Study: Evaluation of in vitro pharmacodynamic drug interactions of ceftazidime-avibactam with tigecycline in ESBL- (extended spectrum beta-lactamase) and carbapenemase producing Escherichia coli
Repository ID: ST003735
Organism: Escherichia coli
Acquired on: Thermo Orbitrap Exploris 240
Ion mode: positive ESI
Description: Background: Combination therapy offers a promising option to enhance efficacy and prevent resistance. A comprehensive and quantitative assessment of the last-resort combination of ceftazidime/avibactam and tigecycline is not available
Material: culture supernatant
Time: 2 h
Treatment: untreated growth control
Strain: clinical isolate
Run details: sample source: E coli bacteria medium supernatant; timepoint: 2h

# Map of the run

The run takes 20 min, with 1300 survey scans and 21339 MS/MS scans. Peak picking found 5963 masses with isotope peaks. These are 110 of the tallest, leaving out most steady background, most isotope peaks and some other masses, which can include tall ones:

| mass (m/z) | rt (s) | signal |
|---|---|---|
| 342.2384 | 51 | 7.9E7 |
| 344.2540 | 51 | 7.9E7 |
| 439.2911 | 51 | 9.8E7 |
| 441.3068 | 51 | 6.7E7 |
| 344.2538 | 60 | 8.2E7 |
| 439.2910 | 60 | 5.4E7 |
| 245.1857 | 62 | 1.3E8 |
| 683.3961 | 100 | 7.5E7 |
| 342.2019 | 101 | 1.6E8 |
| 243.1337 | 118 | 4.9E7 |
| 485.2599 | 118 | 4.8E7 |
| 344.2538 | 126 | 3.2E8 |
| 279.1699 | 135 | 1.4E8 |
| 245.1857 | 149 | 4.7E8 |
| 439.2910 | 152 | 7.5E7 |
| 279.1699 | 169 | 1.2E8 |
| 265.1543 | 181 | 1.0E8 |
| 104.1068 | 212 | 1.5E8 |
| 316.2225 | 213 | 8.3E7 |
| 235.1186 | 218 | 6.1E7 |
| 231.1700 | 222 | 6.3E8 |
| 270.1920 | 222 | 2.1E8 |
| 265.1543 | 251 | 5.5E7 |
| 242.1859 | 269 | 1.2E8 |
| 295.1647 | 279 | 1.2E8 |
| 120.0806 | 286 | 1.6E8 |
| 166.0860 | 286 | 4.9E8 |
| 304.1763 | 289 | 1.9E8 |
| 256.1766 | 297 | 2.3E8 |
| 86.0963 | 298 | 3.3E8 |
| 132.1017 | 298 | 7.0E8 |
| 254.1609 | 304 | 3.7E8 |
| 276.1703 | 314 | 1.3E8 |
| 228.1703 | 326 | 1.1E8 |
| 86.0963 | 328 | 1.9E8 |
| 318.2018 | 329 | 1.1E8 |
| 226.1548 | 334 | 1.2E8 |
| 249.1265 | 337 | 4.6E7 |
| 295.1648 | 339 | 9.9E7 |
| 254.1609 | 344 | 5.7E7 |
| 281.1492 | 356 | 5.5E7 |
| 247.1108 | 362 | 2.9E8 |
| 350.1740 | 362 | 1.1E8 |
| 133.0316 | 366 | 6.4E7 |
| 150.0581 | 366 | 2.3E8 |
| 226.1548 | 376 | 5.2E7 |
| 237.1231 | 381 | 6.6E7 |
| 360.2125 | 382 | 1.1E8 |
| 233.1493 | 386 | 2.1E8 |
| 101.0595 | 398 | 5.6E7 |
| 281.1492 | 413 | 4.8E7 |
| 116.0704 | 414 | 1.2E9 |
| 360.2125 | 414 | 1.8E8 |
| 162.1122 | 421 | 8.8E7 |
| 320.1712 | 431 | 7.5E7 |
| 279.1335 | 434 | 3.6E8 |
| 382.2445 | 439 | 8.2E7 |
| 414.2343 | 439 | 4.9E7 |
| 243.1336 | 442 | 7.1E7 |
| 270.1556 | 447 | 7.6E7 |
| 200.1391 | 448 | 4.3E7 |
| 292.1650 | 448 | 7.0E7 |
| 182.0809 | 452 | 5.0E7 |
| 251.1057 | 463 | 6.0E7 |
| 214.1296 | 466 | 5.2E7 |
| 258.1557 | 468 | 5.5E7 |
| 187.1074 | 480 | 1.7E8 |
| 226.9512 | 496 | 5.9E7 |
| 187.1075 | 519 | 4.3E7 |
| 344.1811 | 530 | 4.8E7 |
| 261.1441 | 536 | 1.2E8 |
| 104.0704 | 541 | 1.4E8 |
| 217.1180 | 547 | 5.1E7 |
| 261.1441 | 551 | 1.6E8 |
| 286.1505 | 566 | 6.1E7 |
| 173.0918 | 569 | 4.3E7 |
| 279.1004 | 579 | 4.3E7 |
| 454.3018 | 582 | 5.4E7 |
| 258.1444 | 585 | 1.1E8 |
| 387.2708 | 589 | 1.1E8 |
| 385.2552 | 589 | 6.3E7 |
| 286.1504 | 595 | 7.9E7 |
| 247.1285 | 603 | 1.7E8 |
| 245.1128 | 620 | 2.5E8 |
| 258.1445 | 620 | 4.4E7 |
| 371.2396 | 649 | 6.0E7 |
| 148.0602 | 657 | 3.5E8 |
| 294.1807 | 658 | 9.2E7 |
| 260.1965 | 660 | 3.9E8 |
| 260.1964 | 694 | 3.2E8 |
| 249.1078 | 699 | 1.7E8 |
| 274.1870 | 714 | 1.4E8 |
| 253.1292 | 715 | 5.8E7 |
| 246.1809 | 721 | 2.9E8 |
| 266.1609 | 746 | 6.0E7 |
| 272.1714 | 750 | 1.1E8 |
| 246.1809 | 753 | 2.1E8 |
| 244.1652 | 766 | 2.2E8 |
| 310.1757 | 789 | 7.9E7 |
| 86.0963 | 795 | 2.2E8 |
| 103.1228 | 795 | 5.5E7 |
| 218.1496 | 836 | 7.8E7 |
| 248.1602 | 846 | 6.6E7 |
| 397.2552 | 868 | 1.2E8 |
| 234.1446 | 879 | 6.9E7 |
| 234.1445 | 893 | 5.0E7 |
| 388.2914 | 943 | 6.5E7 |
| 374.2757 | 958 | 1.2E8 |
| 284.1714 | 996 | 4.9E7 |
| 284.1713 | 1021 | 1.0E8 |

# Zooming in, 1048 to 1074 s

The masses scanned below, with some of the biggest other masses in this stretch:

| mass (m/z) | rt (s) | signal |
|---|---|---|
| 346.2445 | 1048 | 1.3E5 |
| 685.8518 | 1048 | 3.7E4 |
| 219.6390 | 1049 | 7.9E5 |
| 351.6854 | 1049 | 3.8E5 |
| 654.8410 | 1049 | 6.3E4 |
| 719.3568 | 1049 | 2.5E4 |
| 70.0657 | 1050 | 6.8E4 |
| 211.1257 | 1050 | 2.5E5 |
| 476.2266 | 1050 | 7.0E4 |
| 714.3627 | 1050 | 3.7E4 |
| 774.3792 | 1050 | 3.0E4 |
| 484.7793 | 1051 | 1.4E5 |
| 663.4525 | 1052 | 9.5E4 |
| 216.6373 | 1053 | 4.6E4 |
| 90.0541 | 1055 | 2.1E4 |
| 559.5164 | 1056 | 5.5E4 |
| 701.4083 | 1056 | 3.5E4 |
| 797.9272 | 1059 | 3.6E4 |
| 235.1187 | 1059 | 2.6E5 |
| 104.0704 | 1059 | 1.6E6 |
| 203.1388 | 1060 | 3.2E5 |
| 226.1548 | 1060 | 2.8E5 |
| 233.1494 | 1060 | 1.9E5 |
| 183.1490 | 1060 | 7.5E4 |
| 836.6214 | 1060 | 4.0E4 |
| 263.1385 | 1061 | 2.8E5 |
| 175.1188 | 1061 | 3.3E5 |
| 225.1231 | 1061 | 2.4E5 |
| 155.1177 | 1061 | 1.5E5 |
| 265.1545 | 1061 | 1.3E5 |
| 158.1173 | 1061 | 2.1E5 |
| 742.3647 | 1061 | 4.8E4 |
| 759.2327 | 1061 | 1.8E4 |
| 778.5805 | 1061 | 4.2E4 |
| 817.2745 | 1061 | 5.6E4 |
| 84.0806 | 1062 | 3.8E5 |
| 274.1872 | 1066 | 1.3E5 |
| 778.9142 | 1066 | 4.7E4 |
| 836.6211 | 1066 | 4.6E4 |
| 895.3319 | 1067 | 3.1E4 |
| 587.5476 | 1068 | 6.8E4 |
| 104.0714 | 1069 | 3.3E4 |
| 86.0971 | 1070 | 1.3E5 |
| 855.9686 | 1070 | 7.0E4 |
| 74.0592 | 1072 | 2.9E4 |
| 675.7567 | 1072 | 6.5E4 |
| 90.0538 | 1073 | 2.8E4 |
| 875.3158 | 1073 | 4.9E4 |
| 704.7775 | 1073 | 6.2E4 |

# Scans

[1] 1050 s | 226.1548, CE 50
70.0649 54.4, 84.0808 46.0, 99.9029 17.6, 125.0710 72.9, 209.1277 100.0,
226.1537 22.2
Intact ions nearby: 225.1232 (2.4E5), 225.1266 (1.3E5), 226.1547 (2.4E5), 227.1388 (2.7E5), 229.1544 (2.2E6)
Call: C11H20N3O2+; most likely C11H19N3O2 as [M+H]+. No structure assigned. Class: Carboxylic acids and derivatives.
Annotated peaks:
  70.0649 C4H8N+ (loss of C7H12N2O2)
  84.0808 C5H10N+ (loss of C6H10N2O2)
  125.0710 C6H9N2O+ (loss of C5H11NO)
  209.1277 C11H17N2O2+ (loss of NH3)
  226.1537 C11H20N3O2+ (precursor)

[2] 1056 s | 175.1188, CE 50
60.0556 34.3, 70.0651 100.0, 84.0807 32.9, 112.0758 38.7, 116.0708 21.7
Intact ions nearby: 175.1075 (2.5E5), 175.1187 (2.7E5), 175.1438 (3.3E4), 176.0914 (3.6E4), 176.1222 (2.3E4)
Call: Ion formula C6H15N4O2+; adduct and structure open. Class: Carboxylic acids and derivatives. Possibly formed in the source.
Annotated peaks:
  70.0651 C4H8N+ (loss of C2H7N3O2)
  84.0807 C5H10N+ (loss of CH5N3O2)
  116.0708 C5H10NO2+ (loss of CH5N3)

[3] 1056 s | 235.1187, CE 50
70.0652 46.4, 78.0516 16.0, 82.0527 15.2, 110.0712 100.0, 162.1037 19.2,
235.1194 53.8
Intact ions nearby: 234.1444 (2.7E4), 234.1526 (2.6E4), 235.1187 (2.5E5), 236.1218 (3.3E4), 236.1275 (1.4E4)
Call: Likely Cyclo(his-pro), O=C1C(Cc2cnc[nH]2)N=C(O)C2CCCN12 (C11H14N4O2, [M+H]+). Class: Carboxylic acids and derivatives.
Annotated peaks:
  70.0652 C4H8N+ pyrrolinium (proline/pyrrolidine immonium)
  110.0712 C5H8N3+ histidine immonium
  235.1194 C11H15N4O2+ (precursor)
Possible structures for C11H14N4O2 [M+H]+ (probability):
  0.85 Cyclo(his-pro), O=C1C(Cc2cnc[nH]2)N=C(O)C2CCCN12
  0.15 none of these

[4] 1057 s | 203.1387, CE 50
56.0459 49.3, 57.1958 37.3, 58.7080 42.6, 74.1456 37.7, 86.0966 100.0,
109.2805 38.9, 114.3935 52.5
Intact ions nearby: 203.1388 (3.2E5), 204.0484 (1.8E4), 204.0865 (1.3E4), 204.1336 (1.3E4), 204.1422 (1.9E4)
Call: Ion formula C9H19N2O3+; adduct and structure open. This scan alone may not settle the call. Much of the strong signal is not assigned to this ion.

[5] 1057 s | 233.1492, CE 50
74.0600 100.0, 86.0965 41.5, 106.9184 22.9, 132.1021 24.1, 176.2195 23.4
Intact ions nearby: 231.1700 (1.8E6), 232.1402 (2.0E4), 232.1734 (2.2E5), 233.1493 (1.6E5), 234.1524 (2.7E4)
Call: C10H21N2O4+; most likely C10H20N2O4 as [M+H]+. No structure assigned. Class: Carboxylic acids and derivatives.
Annotated peaks:
  74.0600 C3H8NO+ (loss of C7H13NO3)
  86.0965 C5H12N+ (loss of C5H9NO4)
  132.1021 C6H14NO2+ (loss of C4H7NO2)
Possible structures for C10H20N2O4 [M+H]+ (probability):
  0.15 2-[(3-amino-2-hydroxybutanoyl)amino]-4-methylpentanoic acid, CC(C)CC(NC(=O)C(O)C(C)N)C(=O)O
  0.07 Threonylleucine, CC(C)CC(NC(=O)C(N)C(C)O)C(=O)O
  0.78 none of these

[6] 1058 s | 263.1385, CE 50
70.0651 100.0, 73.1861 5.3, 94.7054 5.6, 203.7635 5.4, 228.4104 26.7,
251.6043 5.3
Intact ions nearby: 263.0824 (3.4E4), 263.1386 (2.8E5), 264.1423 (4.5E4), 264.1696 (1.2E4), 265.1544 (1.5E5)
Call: Best ion formula, uncertain: C14H19N2O3+.
Annotated peaks:
  70.0651 C4H8N+ (loss of C10H11NO3)

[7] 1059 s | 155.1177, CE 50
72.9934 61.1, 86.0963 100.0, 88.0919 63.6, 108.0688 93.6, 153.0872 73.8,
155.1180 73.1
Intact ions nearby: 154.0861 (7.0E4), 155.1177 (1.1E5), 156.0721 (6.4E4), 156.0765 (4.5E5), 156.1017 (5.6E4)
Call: C8H15N2O+; most likely C8H14N2O as [M+H]+. No structure assigned.

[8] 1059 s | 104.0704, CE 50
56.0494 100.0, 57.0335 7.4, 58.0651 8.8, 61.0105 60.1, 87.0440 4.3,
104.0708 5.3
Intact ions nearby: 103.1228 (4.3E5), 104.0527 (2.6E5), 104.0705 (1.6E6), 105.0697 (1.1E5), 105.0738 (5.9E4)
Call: C4H10NO2+; most likely C4H9NO2 as [M+H]+. No structure assigned.
Annotated peaks:
  56.0494 C3H6N+ (loss of CH4O2)
  57.0335 C3H5O+ (loss of CH5NO)
  58.0651 C3H8N+ (loss of CH2O2)
  87.0440 C4H7O2+ (loss of NH3)
  104.0708 C4H10NO2+ (precursor)
Possible structures for C4H9NO2 [M+H]+ (probability):
  0.11 (3-aminooxetan-3-yl)methanol, NC1(CO)COC1
  0.89 none of these

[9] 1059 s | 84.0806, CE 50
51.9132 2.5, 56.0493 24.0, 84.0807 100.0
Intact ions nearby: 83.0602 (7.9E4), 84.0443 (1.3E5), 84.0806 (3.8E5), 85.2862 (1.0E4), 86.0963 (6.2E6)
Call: C5H10N+; most likely C5H9N as [M+H]+. No structure assigned. This scan alone may not settle the call.
Annotated peaks:
  56.0493 C3H6N+ (loss of C2H4)
  84.0807 C5H10N+ (precursor)
Possible structures for C5H9N [M+H]+ (probability):
  0.13 2-Methylbutyronitrile, CCC(C)C#N
  0.87 none of these

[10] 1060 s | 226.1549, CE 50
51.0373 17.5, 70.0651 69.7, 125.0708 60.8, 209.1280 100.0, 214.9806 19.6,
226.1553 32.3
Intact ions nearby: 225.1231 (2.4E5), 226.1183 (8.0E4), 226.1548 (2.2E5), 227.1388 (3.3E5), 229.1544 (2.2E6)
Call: Best ion formula, uncertain: C11H20N3O2+.
Annotated peaks:
  70.0651 C4H8N+ (loss of C7H12N2O2)
  125.0708 C6H9N2O+ (loss of C5H11NO)
  209.1280 C11H17N2O2+ (loss of NH3)
  226.1553 C11H20N3O2+ (precursor)

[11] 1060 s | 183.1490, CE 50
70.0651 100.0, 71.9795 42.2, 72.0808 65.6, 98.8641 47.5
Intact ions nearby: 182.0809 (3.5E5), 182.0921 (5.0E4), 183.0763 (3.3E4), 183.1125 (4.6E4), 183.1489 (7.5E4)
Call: C10H19N2O+; most likely C10H18N2O as [M+H]+. No structure assigned. Class: Carboxylic acids and derivatives. The spectrum may be mixed.
Annotated peaks:
  70.0651 C4H8N+ (loss of C6H11NO)
  72.0808 C4H10N+ (loss of C6H9NO)

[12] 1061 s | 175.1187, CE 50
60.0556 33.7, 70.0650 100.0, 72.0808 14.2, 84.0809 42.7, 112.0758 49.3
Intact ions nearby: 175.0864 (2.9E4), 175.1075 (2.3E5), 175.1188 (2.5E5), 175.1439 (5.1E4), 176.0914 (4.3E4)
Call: Ion formula C6H15N4O2+; adduct and structure open. Class: Carboxylic acids and derivatives. Possibly formed in the source.
Annotated peaks:
  70.0650 C4H8N+ (loss of C2H7N3O2)
  72.0808 C4H10N+ (loss of C2H5N3O2)
  84.0809 C5H10N+ (loss of CH5N3O2)

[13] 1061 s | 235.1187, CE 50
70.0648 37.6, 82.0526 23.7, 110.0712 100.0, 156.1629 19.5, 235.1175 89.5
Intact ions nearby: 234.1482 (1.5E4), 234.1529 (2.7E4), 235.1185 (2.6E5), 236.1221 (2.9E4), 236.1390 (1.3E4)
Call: Best structure, with high confidence: Cyclo(his-pro), O=C1C(Cc2cnc[nH]2)N=C(O)C2CCCN12 (C11H14N4O2, [M+H]+). Class: Carboxylic acids and derivatives.
Annotated peaks:
  70.0648 C4H8N+ pyrrolinium (proline/pyrrolidine immonium)
  110.0712 C5H8N3+ histidine immonium
  235.1175 C11H15N4O2+ (precursor)
Possible structures for C11H14N4O2 [M+H]+ (probability):
  0.96 Cyclo(his-pro), O=C1C(Cc2cnc[nH]2)N=C(O)C2CCCN12
  0.04 none of these

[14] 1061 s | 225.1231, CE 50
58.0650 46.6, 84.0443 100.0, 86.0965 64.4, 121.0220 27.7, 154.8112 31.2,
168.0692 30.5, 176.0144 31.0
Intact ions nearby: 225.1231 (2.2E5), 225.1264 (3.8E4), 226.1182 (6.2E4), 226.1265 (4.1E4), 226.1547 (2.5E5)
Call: Ion formula C11H17N2O3+; adduct and structure open.
Annotated peaks:
  58.0650 C3H8N+ (loss of C8H9NO3)
  84.0443 C4H6NO+ (loss of C7H11NO2)
  86.0965 C5H12N+ (loss of C6H5NO3)

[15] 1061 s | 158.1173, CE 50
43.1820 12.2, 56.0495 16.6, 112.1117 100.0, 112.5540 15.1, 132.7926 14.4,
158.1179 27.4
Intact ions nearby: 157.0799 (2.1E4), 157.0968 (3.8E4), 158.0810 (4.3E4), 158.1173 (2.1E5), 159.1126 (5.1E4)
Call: C8H16NO2+; most likely C8H15NO2 as [M+H]+. No structure assigned. Class: Carboxylic acids and derivatives. This scan alone may not settle the call.
Annotated peaks:
  56.0495 C3H6N+ (loss of C5H10O2)
  112.1117 C7H14N+ (loss of CH2O2)
  158.1179 C8H16NO2+ (precursor)

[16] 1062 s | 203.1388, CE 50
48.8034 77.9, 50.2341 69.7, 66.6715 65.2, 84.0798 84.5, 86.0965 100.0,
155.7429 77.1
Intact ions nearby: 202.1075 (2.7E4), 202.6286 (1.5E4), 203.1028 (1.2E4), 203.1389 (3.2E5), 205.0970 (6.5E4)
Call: Ion formula C9H19N2O3+; adduct and structure open. This scan alone may not settle the call. Much of the strong signal is not assigned to this ion.

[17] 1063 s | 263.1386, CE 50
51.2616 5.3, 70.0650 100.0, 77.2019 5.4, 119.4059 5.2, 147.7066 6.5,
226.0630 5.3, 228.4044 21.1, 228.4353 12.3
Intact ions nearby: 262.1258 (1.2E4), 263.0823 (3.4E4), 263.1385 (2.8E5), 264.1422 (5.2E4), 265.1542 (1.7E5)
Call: C14H19N2O3+; most likely C14H18N2O3 as [M+H]+. No structure assigned. This scan alone may not settle the call.
Annotated peaks:
  70.0650 C4H8N+ (loss of C10H11NO3)

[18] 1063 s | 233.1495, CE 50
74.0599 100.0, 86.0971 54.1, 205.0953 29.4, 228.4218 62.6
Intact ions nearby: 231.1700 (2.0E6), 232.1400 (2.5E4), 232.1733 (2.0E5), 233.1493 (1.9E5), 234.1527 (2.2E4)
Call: Ion formula C10H21N2O4+; adduct and structure open. Class: Carboxylic acids and derivatives.
Annotated peaks:
  74.0599 C3H8NO+ (loss of C7H13NO3)
  86.0971 C5H12N+ (loss of C5H9NO4)

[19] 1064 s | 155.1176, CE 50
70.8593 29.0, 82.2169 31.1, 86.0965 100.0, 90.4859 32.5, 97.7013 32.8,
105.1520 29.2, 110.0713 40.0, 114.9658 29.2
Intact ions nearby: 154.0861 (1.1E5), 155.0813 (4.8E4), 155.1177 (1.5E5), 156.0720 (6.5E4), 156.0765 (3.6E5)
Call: C8H15N2O+; most likely C8H14N2O as [M+H]+. No structure assigned. Much of the strong signal is not assigned to this ion.

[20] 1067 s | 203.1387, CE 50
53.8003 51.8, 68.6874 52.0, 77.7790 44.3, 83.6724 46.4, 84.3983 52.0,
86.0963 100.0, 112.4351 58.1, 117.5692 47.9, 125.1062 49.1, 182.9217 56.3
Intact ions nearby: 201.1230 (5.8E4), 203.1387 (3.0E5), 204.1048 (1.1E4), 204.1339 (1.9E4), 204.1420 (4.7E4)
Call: Best ion formula, uncertain: C9H19N2O3+. Much of the strong signal is not assigned to this ion.

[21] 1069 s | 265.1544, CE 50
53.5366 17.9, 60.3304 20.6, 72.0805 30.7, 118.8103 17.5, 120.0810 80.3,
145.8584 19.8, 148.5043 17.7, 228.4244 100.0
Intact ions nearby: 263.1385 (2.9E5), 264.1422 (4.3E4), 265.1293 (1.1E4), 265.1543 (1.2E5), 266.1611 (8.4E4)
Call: Ion formula C14H21N2O3+; adduct and structure open. Much of the strong signal is not assigned to this ion.

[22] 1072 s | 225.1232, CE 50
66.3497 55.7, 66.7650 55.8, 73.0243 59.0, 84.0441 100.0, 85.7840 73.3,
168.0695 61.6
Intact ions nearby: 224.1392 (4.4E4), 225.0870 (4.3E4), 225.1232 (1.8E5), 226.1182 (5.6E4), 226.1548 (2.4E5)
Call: Best ion formula, uncertain: C11H17N2O3+. Much of the strong signal is not assigned to this ion.

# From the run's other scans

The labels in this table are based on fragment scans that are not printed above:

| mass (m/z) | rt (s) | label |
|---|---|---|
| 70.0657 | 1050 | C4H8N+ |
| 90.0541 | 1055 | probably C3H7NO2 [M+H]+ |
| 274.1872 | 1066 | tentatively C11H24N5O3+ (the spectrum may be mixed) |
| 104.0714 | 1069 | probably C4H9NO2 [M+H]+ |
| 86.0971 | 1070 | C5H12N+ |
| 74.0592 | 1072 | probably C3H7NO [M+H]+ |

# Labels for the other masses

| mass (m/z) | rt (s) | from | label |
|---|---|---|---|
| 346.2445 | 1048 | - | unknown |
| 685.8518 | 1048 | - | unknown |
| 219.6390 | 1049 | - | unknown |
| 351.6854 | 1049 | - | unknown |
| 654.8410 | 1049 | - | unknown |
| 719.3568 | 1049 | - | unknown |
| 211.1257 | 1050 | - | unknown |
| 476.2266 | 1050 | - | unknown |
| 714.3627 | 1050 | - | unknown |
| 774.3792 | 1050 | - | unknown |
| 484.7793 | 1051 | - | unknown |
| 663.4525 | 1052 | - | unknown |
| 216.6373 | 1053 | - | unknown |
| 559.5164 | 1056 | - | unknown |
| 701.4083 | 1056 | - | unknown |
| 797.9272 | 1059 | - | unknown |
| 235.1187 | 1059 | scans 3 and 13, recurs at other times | likely Cyclo(his-pro), C11H14N4O2 [M+H]+ (perhaps background, or a peak's tail) |
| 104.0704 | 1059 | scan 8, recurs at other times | probably C4H9NO2 [M+H]+ (perhaps background, or a peak's tail) |
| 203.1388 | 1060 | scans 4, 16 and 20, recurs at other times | probably C9H19N2O3+ (the spectrum may be mixed) (perhaps background, or a peak's tail) |
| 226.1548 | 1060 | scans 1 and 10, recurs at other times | probably C11H19N3O2 [M+H]+ (perhaps background, or a peak's tail) |
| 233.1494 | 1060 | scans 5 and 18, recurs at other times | probably C10H20N2O4 [M+H]+ (perhaps background, or a peak's tail) |
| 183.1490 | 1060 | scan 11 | probably C10H18N2O [M+H]+ (the spectrum may be mixed) |
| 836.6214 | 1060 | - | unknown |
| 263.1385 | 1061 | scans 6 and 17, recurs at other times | probably C14H18N2O3 [M+H]+ (perhaps background, or a peak's tail) |
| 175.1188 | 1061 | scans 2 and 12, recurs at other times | C6H15N4O2+ (perhaps background, or a peak's tail) |
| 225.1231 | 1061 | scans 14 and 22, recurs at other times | C11H17N2O3+ (perhaps background, or a peak's tail) |
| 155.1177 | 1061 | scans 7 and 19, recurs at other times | probably C8H14N2O [M+H]+ (perhaps background, or a peak's tail) |
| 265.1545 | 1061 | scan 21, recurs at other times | probably C14H21N2O3+ (the spectrum may be mixed) (perhaps background, or a peak's tail) |
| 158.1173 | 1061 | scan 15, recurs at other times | probably C8H15NO2 [M+H]+ (perhaps background, or a peak's tail) |
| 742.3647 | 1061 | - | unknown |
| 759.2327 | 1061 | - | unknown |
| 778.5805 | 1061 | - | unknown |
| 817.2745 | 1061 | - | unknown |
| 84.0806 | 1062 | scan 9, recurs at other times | probably C5H9N [M+H]+ (perhaps background, or a peak's tail) |
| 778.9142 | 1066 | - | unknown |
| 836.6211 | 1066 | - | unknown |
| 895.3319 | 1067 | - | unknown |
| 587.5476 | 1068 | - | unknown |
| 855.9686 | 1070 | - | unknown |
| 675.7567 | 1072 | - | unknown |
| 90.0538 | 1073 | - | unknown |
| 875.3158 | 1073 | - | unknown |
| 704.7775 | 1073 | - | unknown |